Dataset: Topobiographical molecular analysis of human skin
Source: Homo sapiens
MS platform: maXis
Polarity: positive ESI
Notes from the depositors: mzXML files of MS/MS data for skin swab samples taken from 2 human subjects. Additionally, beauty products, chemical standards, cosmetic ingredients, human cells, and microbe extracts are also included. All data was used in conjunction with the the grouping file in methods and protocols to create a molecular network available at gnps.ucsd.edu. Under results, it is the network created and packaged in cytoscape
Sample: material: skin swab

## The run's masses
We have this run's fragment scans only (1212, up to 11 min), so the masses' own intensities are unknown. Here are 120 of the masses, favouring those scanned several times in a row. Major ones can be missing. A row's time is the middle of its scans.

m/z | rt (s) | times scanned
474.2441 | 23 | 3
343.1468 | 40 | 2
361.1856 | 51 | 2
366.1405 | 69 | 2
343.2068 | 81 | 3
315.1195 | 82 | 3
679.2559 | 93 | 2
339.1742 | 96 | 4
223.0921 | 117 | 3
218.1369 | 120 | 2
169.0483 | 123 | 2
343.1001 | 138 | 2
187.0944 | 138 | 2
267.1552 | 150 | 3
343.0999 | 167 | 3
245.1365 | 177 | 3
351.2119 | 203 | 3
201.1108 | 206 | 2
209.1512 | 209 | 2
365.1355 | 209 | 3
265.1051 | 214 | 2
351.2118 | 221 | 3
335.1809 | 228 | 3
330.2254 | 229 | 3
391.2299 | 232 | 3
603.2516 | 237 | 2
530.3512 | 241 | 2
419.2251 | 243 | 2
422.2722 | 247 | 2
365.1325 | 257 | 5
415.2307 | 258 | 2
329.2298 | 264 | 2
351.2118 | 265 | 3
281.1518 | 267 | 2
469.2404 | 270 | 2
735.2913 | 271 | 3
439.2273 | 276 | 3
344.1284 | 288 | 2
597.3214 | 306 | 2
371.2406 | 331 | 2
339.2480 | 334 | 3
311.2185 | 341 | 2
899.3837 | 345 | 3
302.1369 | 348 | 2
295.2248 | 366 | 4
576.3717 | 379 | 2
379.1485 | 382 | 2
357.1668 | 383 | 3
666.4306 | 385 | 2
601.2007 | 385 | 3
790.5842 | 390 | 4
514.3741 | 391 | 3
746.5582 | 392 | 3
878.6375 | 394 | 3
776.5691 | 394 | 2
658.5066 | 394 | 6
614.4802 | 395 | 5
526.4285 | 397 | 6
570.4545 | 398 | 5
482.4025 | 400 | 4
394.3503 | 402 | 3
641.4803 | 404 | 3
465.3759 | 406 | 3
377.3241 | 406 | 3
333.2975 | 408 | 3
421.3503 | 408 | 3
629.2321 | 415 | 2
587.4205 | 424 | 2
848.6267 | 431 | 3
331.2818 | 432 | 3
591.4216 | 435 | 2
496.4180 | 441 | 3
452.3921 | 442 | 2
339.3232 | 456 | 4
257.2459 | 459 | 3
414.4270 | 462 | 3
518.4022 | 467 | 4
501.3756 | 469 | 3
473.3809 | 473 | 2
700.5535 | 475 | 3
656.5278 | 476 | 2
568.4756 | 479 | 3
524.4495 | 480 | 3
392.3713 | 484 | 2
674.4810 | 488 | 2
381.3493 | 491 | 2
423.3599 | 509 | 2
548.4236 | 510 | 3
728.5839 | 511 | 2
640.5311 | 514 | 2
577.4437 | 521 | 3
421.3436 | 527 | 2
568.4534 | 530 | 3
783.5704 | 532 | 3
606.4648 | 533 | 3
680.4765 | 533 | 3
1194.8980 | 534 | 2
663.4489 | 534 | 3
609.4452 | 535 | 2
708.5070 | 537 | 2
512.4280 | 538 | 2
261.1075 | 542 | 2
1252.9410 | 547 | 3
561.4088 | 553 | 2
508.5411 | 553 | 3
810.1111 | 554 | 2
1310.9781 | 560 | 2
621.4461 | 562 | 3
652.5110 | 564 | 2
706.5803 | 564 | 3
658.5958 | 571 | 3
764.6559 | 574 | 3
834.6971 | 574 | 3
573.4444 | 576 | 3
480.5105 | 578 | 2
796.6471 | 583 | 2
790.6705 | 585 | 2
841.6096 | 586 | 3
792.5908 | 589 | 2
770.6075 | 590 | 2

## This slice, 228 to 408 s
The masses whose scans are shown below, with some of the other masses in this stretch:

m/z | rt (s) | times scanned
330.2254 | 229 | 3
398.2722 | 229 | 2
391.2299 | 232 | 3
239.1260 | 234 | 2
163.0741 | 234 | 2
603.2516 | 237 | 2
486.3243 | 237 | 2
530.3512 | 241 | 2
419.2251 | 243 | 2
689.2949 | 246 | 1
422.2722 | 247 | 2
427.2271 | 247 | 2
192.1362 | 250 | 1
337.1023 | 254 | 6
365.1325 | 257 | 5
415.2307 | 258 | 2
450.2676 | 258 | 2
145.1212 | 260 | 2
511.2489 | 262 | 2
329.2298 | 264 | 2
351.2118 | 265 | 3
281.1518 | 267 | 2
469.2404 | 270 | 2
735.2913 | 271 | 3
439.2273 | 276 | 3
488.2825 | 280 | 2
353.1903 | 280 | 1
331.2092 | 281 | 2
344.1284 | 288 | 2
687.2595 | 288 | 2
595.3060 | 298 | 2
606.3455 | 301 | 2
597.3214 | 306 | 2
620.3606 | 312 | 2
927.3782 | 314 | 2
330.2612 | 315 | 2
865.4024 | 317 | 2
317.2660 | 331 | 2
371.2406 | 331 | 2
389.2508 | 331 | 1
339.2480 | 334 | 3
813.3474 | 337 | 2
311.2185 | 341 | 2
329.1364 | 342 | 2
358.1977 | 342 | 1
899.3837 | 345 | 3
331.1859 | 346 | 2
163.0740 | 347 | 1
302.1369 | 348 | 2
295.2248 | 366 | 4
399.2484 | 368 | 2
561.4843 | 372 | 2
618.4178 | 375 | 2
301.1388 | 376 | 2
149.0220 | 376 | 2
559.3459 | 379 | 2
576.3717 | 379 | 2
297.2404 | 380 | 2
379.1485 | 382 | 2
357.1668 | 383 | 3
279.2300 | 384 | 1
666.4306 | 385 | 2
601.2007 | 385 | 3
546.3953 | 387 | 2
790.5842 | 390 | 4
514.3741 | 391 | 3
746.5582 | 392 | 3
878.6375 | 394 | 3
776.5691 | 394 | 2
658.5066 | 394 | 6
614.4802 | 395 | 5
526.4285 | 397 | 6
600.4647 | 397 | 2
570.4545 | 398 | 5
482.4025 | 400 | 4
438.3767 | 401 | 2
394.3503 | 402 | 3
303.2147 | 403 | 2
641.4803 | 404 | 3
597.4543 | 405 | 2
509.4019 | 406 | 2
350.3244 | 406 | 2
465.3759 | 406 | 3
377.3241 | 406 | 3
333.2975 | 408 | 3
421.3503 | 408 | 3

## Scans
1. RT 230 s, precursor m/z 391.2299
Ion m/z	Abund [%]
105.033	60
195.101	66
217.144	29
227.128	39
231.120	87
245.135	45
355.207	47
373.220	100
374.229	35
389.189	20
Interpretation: Tentative composition C19H35O8+.
Assigned peaks:
m/z 373.220 C19H33O7+ loss of H2O
m/z 355.207 C19H31O6+ loss of 2 H2O
m/z 245.135 C12H21O5+
m/z 231.120 C11H19O5+
m/z 227.128 C12H19O4+
m/z 217.144 C11H21O4+
m/z 195.101 C11H15O3+
m/z 105.033 C7H5O+

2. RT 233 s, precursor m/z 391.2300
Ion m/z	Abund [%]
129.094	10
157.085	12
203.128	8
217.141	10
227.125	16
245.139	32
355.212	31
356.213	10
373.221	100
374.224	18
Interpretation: Tentative composition C19H35O8+.
Assigned peaks:
m/z 373.221 C19H33O7+ loss of H2O
m/z 355.212 C19H31O6+ loss of 2 H2O
m/z 245.139 C12H21O5+
m/z 227.125 C12H19O4+
m/z 217.141 C11H21O4+
m/z 203.128 C10H19O4+
m/z 157.085 C8H13O3+

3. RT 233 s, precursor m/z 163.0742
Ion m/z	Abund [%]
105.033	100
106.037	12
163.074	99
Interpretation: Tentative composition C10H11O2+. Estimated probability 0.81.
Chance of each structure for C10H10O2 [M+H]+:
Benzoylacetone, CC(=O)CC(=O)c1ccccc1: 0.14
Allyl benzoate, C=CCOC(=O)c1ccccc1: 0.09
cyclopropyl benzoate, O=C(OC1CC1)c1ccccc1: 0.03
something else: 0.74
Assigned peaks:
m/z 163.074 precursor
m/z 105.033 C7H5O+ loss of C3H6O

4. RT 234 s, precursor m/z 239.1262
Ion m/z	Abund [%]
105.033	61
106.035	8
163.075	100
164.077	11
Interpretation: Likely formula C13H18O4 ([M+H]+, ion C13H19O4+). A better scan would help confirm this. Estimated probability 0.79.
Chance of each structure for C13H18O4 [M+H]+:
1-(2-hydroxypropoxy)propan-2-yl benzoate, CC(O)COCC(C)OC(=O)c1ccccc1: 0.14
1-(1-hydroxypropan-2-yloxy)propan-2-yl benzoate, CC(CO)OCC(C)OC(=O)c1ccccc1: 0.07
2-(2-hydroxypropoxy)propyl benzoate, CC(O)COC(C)COC(=O)c1ccccc1: 0.06
3-(3-hydroxypropoxy)propyl benzoate, O=C(OCCCOCCCO)c1ccccc1: 0.04
2-(1-hydroxypropan-2-yloxy)propyl benzoate, CC(CO)OC(C)COC(=O)c1ccccc1: 0.03
something else: 0.66
Assigned peaks:
m/z 163.075 C10H11O2+ loss of C3H8O2
m/z 105.033 C7H5O+

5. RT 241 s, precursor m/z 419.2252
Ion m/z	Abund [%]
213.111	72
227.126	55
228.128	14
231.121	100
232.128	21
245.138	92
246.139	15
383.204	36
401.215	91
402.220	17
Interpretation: Tentative composition C20H35O9+.
Assigned peaks:
m/z 401.215 C20H33O8+ loss of H2O
m/z 383.204 C20H31O7+ loss of 2 H2O
m/z 245.138 C12H21O5+
m/z 231.121 C11H19O5+
m/z 227.126 C12H19O4+
m/z 213.111 C11H17O4+

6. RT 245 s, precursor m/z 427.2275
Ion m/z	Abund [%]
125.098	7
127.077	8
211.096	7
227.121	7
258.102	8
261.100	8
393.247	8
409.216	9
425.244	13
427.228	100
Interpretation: Tentative composition C20H36NaO8+. Another ion of the same compound would help confirm this.

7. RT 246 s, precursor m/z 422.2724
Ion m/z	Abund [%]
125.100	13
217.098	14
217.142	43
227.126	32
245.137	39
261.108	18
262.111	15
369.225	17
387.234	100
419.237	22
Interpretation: Tentative composition C20H40NO8+.
Assigned peaks:
m/z 387.234 C20H35O7+ loss of H2O + NH3
m/z 369.225 C20H33O6+ loss of 2 H2O + NH3
m/z 245.137 C12H21O5+
m/z 227.126 C12H19O4+
m/z 217.142 C11H21O4+
m/z 217.098 C17H13+

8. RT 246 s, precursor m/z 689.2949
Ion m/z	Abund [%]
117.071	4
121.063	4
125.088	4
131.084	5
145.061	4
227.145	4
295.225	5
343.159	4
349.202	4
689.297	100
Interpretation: Likely formula C30H50O16 ([M+Na]+, ion C30H50NaO16+). Another ion of the same compound would help confirm this. Estimated probability 0.85.
Assigned peaks:
m/z 689.297 precursor
m/z 349.202 C20H29O5+
m/z 343.159 C13H27O10+
m/z 145.061 C8H10NaO+
m/z 117.071 C9H9+

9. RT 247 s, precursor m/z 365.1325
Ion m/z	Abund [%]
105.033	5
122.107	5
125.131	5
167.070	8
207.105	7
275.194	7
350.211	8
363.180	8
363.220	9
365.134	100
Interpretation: Tentative composition C20H22NaO5+. Another ion of the same compound would help confirm this.

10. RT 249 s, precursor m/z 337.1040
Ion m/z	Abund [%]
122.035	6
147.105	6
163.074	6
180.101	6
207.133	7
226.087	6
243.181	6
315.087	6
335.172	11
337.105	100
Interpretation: Composition C18H18NaO5+; not identified further. Another ion of the same compound would help confirm this.

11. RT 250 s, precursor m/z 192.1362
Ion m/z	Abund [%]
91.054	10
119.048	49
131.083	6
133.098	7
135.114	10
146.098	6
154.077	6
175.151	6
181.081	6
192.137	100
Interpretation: Composition C12H18NO+; not identified further. A better scan would help confirm this. Estimated probability 0.90.
Assigned peaks:
m/z 192.137 precursor
m/z 135.114 C10H15+ loss of C2H3NO
m/z 131.083 C10H11+ loss of C2H7NO
m/z 119.048 C8H7O+ loss of C4H11N
m/z 91.054 C7H7+

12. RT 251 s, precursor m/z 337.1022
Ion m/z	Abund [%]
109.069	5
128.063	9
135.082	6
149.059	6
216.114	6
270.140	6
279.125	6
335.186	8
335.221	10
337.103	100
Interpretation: Tentative composition C18H18NaO5+. Another ion of the same compound would help confirm this.

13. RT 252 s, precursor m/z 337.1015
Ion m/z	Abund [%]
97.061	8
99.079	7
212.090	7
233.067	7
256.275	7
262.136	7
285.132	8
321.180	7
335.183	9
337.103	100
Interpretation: Tentative composition C18H18NaO5+. Another ion of the same compound would help confirm this.

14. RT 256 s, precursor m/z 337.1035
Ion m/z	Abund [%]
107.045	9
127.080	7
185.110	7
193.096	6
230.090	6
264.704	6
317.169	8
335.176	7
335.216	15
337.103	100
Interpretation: Tentative composition C18H18NaO5+. Another ion of the same compound would help confirm this.

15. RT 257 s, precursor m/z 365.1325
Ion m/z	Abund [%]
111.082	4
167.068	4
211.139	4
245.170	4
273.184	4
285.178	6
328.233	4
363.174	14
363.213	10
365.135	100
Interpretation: Tentative composition C20H22NaO5+. Another ion of the same compound would help confirm this.

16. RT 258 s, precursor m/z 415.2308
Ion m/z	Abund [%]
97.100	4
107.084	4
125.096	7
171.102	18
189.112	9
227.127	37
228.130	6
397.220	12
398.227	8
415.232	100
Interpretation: Tentative composition C21H35O8+. May be an in-source fragment. Estimated probability 0.63.
Assigned peaks:
m/z 415.232 precursor
m/z 397.220 C21H33O7+ loss of H2O
m/z 227.127 C12H19O4+
m/z 189.112 C9H17O4+
m/z 171.102 C9H15O3+
m/z 125.096 C8H13O+
m/z 107.084 C8H11+
m/z 97.100 C7H13+

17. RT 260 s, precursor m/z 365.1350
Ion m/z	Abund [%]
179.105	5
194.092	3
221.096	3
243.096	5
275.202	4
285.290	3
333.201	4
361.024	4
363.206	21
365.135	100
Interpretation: Tentative composition C20H22NaO5+. Another ion of the same compound would help confirm this.

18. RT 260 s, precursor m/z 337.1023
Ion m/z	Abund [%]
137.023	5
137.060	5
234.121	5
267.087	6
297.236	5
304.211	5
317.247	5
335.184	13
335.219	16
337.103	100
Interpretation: Tentative composition C18H18NaO5+. Another ion of the same compound would help confirm this.

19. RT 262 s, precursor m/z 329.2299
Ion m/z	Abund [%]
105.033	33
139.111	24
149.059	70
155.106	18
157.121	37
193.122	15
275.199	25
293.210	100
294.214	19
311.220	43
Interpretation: Composition C18H33O5+; not identified further. Estimated probability 0.98.
Assigned peaks:
m/z 311.220 C18H31O4+ loss of H2O
m/z 293.210 C18H29O3+ loss of 2 H2O
m/z 275.199 C18H27O2+ loss of 3 H2O
m/z 157.121 C9H17O2+
m/z 155.106 C9H15O2+
m/z 149.059 C9H9O2+
m/z 139.111 C9H15O+
m/z 105.033 C7H5O+

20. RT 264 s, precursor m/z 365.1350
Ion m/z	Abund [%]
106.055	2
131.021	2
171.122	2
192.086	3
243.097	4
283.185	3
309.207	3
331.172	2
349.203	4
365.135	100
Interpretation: Tentative composition C20H22NaO5+. Another ion of the same compound would help confirm this.

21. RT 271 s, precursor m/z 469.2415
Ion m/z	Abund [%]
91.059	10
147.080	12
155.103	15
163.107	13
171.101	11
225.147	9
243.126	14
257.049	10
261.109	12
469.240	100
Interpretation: Composition C22H38NaO9+; not identified further. Another ion of the same compound would help confirm this. Estimated probability 0.91.
Assigned peaks:
m/z 469.240 precursor
m/z 261.109 C13H18NaO4+
m/z 171.101 C9H15O3+
m/z 163.107 C9H16NaO+
m/z 155.103 C7H16NaO2+
m/z 147.080 C10H11O+

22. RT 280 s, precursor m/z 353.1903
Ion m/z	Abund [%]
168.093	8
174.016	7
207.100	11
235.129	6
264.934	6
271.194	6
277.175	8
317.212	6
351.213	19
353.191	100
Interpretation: Tentative composition C17H30NaO6+. Another ion of the same compound would help confirm this.

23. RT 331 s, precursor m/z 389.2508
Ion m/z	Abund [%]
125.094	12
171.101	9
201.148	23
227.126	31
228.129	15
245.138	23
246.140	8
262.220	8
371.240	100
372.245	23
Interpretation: Tentative composition C20H37O7+.
Assigned peaks:
m/z 371.240 C20H35O6+ loss of H2O
m/z 245.138 C12H21O5+
m/z 227.126 C12H19O4+
m/z 201.148 C11H21O3+
m/z 171.101 C9H15O3+
m/z 125.094 C8H13O+

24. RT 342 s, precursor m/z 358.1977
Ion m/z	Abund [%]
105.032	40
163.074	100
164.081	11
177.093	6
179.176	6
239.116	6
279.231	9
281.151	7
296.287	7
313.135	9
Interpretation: Tentative composition C21H28NO4+. A better scan would help confirm this. Estimated probability 0.88.
Assigned peaks:
m/z 281.151 C19H21O2+ loss of C2H7NO2
m/z 163.074 C10H11O2+
m/z 105.032 C7H5O+

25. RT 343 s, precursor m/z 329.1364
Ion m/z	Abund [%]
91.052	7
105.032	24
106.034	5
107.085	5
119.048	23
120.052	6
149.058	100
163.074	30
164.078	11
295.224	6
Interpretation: Likely formula C19H20O5 ([M+H]+, ion C19H21O5+). Estimated probability 0.92.
Assigned peaks:
m/z 163.074 C10H11O2+
m/z 149.058 C9H9O2+
m/z 119.048 C8H7O+
m/z 107.085 C8H11+
m/z 105.032 C7H5O+

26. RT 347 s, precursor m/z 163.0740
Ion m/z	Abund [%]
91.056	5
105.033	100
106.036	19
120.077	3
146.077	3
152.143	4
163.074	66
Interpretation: Composition C10H11O2+; not identified further. Estimated probability 1.00.
Chance of each structure:
Allyl benzoate, C=CCOC(=O)c1ccccc1 as [M+H]+: 0.21
Benzoylacetone, CC(=O)CC(=O)c1ccccc1 as [M+H]+: 0.11
3-hydroxypropyl benzoate, O=C(OCCCO)c1ccccc1 as [M+H-H2O]+: 0.06
something else: 0.62
Assigned peaks:
m/z 163.074 precursor
m/z 105.033 C7H5O+ loss of C3H6O

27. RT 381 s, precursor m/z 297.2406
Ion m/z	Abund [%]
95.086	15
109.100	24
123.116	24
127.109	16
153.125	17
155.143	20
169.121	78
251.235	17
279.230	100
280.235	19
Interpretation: Composition C18H33O3+; not identified further. Estimated probability 1.00.
Assigned peaks:
m/z 279.230 C18H31O2+ loss of H2O
m/z 251.235 C17H31O+ loss of CH2O2
m/z 169.121 C10H17O2+
m/z 155.143 C10H19O+
m/z 153.125 C10H17O+
m/z 127.109 C8H15O+
m/z 123.116 C9H15+
m/z 109.100 C8H13+
m/z 95.086 C7H11+

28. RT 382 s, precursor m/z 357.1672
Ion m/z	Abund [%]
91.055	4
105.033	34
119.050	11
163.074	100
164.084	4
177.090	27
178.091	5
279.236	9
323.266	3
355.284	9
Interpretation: Likely formula C21H24O5 ([M+H]+, ion C21H25O5+). Estimated probability 0.92. Likely class: Benzene and substituted derivatives.
Assigned peaks:
m/z 177.090 C11H13O2+
m/z 163.074 C10H11O2+
m/z 119.050 C8H7O+
m/z 105.033 C7H5O+
m/z 91.055 C7H7+

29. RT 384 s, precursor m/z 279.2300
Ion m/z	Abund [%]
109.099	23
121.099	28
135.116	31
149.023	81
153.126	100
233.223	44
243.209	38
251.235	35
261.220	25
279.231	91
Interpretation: Composition C18H31O2+; not identified further. Estimated probability 0.99.
Assigned peaks:
m/z 279.231 precursor
m/z 261.220 C18H29O+ loss of H2O
m/z 251.235 C17H31O+ loss of CO
m/z 243.209 C18H27+ loss of 2 H2O
m/z 233.223 C17H29+ loss of CH2O2
m/z 153.126 C10H17O+
m/z 135.116 C10H15+
m/z 121.099 C9H13+
m/z 109.099 C8H13+

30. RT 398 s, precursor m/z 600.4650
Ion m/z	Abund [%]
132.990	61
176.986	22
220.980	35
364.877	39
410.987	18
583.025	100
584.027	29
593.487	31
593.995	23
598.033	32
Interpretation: Tentative composition C30H66NO10+. A better scan would help confirm this.

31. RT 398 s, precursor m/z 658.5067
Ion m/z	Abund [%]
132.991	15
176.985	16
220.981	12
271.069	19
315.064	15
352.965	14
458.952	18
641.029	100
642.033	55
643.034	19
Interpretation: Tentative composition C33H72NO11+. A better scan would help confirm this.

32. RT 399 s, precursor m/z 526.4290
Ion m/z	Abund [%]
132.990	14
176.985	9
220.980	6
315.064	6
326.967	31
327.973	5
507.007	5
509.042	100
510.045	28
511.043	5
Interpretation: Tentative composition C27H60NO8+. A better scan would help confirm this. Some main peaks are unassigned, so the spectrum may be mixed.

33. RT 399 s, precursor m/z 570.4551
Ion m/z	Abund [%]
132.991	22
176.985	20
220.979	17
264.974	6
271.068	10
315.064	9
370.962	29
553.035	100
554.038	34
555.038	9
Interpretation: Tentative composition C29H64NO9+. A better scan would help confirm this. Some main peaks are unassigned, so the spectrum may be mixed.

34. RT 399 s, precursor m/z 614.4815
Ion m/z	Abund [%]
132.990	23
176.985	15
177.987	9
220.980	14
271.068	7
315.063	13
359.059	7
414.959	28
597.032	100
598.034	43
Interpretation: Composition C31H68NO10+; not identified further. A better scan would help confirm this.

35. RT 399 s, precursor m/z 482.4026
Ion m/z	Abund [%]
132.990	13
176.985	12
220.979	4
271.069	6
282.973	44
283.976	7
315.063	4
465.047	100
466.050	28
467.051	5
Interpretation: Tentative composition C25H56NO7+. A better scan would help confirm this. Some main peaks are unassigned, so the spectrum may be mixed.

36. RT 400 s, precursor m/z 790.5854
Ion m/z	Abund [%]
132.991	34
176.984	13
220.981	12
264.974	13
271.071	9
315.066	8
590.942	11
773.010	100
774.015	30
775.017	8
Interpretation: Tentative composition C39H84NO14+. A better scan would help confirm this.

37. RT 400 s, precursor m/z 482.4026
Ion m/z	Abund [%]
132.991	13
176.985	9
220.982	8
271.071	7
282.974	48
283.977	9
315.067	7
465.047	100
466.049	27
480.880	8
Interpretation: Tentative composition C25H56NO7+. A better scan would help confirm this. Some main peaks are unassigned, so the spectrum may be mixed.

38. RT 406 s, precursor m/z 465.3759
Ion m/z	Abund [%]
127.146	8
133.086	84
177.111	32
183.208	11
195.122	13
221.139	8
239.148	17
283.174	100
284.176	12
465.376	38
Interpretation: Likely formula C25H52O7 ([M+H]+, ion C25H53O7+). Estimated probability 0.96.
Chance of each structure for C25H52O7 [M+H]+:
CCCCCCCCCCCCCOCCOCCOCCOCCOCCOCCO: 0.21
CC(C)CCCCCCCCCCOCCOCCOCCOCCOCCOCCO: 0.12
something else: 0.67
Assigned peaks:
m/z 465.376 precursor
m/z 283.174 C12H27O7+
m/z 239.148 C10H23O6+
m/z 195.122 C8H19O5+
m/z 183.208 C13H27+
m/z 127.146 C9H19+

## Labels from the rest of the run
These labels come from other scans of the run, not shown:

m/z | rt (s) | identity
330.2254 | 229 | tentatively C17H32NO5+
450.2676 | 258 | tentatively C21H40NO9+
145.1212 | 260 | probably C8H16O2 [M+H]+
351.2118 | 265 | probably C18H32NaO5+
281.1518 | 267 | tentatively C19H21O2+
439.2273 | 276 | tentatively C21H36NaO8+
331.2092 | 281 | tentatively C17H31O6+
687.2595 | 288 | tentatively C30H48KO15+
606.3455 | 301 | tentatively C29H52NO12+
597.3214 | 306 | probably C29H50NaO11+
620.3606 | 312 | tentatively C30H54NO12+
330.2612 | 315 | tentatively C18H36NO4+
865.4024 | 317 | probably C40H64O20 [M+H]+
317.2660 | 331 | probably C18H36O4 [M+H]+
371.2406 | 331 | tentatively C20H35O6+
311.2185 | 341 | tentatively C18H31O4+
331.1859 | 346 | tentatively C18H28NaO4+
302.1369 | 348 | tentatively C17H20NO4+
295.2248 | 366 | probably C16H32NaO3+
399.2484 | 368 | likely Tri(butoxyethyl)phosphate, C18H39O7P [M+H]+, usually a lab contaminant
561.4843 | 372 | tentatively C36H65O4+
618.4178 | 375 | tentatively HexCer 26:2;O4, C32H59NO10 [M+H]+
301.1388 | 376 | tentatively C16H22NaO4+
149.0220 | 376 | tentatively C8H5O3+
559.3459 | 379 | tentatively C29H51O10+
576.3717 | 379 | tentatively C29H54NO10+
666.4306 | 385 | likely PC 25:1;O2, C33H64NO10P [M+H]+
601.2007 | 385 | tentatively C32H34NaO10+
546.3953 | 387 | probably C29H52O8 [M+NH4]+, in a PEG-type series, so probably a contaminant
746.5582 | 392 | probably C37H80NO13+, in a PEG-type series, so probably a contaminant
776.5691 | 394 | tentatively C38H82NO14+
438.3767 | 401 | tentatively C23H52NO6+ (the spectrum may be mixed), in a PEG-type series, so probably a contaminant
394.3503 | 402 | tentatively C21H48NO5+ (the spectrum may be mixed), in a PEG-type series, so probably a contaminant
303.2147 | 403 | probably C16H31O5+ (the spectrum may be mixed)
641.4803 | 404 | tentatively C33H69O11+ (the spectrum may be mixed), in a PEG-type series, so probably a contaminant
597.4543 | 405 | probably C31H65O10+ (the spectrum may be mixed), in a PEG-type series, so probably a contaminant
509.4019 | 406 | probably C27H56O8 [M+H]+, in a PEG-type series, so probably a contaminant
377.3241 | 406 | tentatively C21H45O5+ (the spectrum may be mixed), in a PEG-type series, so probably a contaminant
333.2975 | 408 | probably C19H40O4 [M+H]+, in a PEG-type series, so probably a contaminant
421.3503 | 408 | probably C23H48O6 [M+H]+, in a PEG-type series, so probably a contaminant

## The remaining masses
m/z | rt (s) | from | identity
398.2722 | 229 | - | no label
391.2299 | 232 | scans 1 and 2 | tentatively C19H35O8+
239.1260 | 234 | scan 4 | probably C13H18O4 [M+H]+
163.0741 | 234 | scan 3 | tentatively C10H11O2+
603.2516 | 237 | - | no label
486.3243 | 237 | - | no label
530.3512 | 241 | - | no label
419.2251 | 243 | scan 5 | tentatively C20H35O9+
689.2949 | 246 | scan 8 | probably C30H50O16 [M+Na]+
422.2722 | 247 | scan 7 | tentatively C20H40NO8+
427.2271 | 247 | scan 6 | tentatively C20H36NaO8+
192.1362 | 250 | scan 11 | probably C12H18NO+
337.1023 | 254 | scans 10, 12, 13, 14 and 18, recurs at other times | probably C18H18NaO5+ (perhaps background, or a peak's tail)
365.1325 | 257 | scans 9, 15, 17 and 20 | tentatively C20H22NaO5+
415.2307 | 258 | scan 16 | tentatively C21H35O8+
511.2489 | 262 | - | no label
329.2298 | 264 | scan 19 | C18H33O5+
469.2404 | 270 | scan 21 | probably C22H38NaO9+
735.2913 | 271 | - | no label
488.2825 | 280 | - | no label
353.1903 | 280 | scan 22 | tentatively C17H30NaO6+
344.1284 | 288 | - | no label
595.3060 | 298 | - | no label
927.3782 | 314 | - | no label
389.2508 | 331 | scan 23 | tentatively C20H37O7+
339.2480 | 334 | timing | probably [M+Na]+ of the molecule that gives 317.2660 (C18H36O4)
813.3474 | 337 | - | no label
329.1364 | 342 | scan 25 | probably C19H20O5 [M+H]+
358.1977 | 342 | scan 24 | tentatively C21H28NO4+
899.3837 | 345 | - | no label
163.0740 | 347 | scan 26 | C10H11O2+
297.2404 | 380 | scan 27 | C18H33O3+
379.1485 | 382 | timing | probably [M+Na]+ of the molecule that gives 357.1668 (C21H24O5)
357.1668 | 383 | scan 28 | probably C21H24O5 [M+H]+
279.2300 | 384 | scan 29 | C18H31O2+
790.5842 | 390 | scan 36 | tentatively C39H84NO14+, in a PEG-type series, so probably a contaminant
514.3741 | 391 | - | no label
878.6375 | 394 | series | probably a PEG-type polymer or detergent, in a series 44.026 Da apart in neutral mass
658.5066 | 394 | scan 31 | tentatively C33H72NO11+, in a PEG-type series, so probably a contaminant
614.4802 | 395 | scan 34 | probably C31H68NO10+, in a PEG-type series, so probably a contaminant
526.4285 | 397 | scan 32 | tentatively C27H60NO8+ (the spectrum may be mixed), in a PEG-type series, so probably a contaminant
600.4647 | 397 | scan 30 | tentatively C30H66NO10+, in a PEG-type series, so probably a contaminant
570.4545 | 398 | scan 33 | tentatively C29H64NO9+ (the spectrum may be mixed), in a PEG-type series, so probably a contaminant
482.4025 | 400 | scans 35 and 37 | tentatively C25H56NO7+ (the spectrum may be mixed), in a PEG-type series, so probably a contaminant
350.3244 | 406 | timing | probably [M+NH4]+ of the molecule that gives 333.2975 (C19H40O4), in a PEG-type series, so probably a contaminant
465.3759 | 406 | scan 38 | probably C25H52O7 [M+H]+, in a PEG-type series, so probably a contaminant

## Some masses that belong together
- At 331 s, 2 masses probably come from one molecule, C18H36O4: 317.2660 [M+H]+ and 339.2480 [M+Na]+.
- At 383 s, 2 masses probably come from one molecule, C21H24O5: 357.1668 [M+H]+ and 379.1485 [M+Na]+.
- At 408 s, 2 masses probably come from one molecule, C19H40O4, in a PEG-type series, so probably a contaminant: 333.2975 [M+H]+ and 350.3244 [M+NH4]+.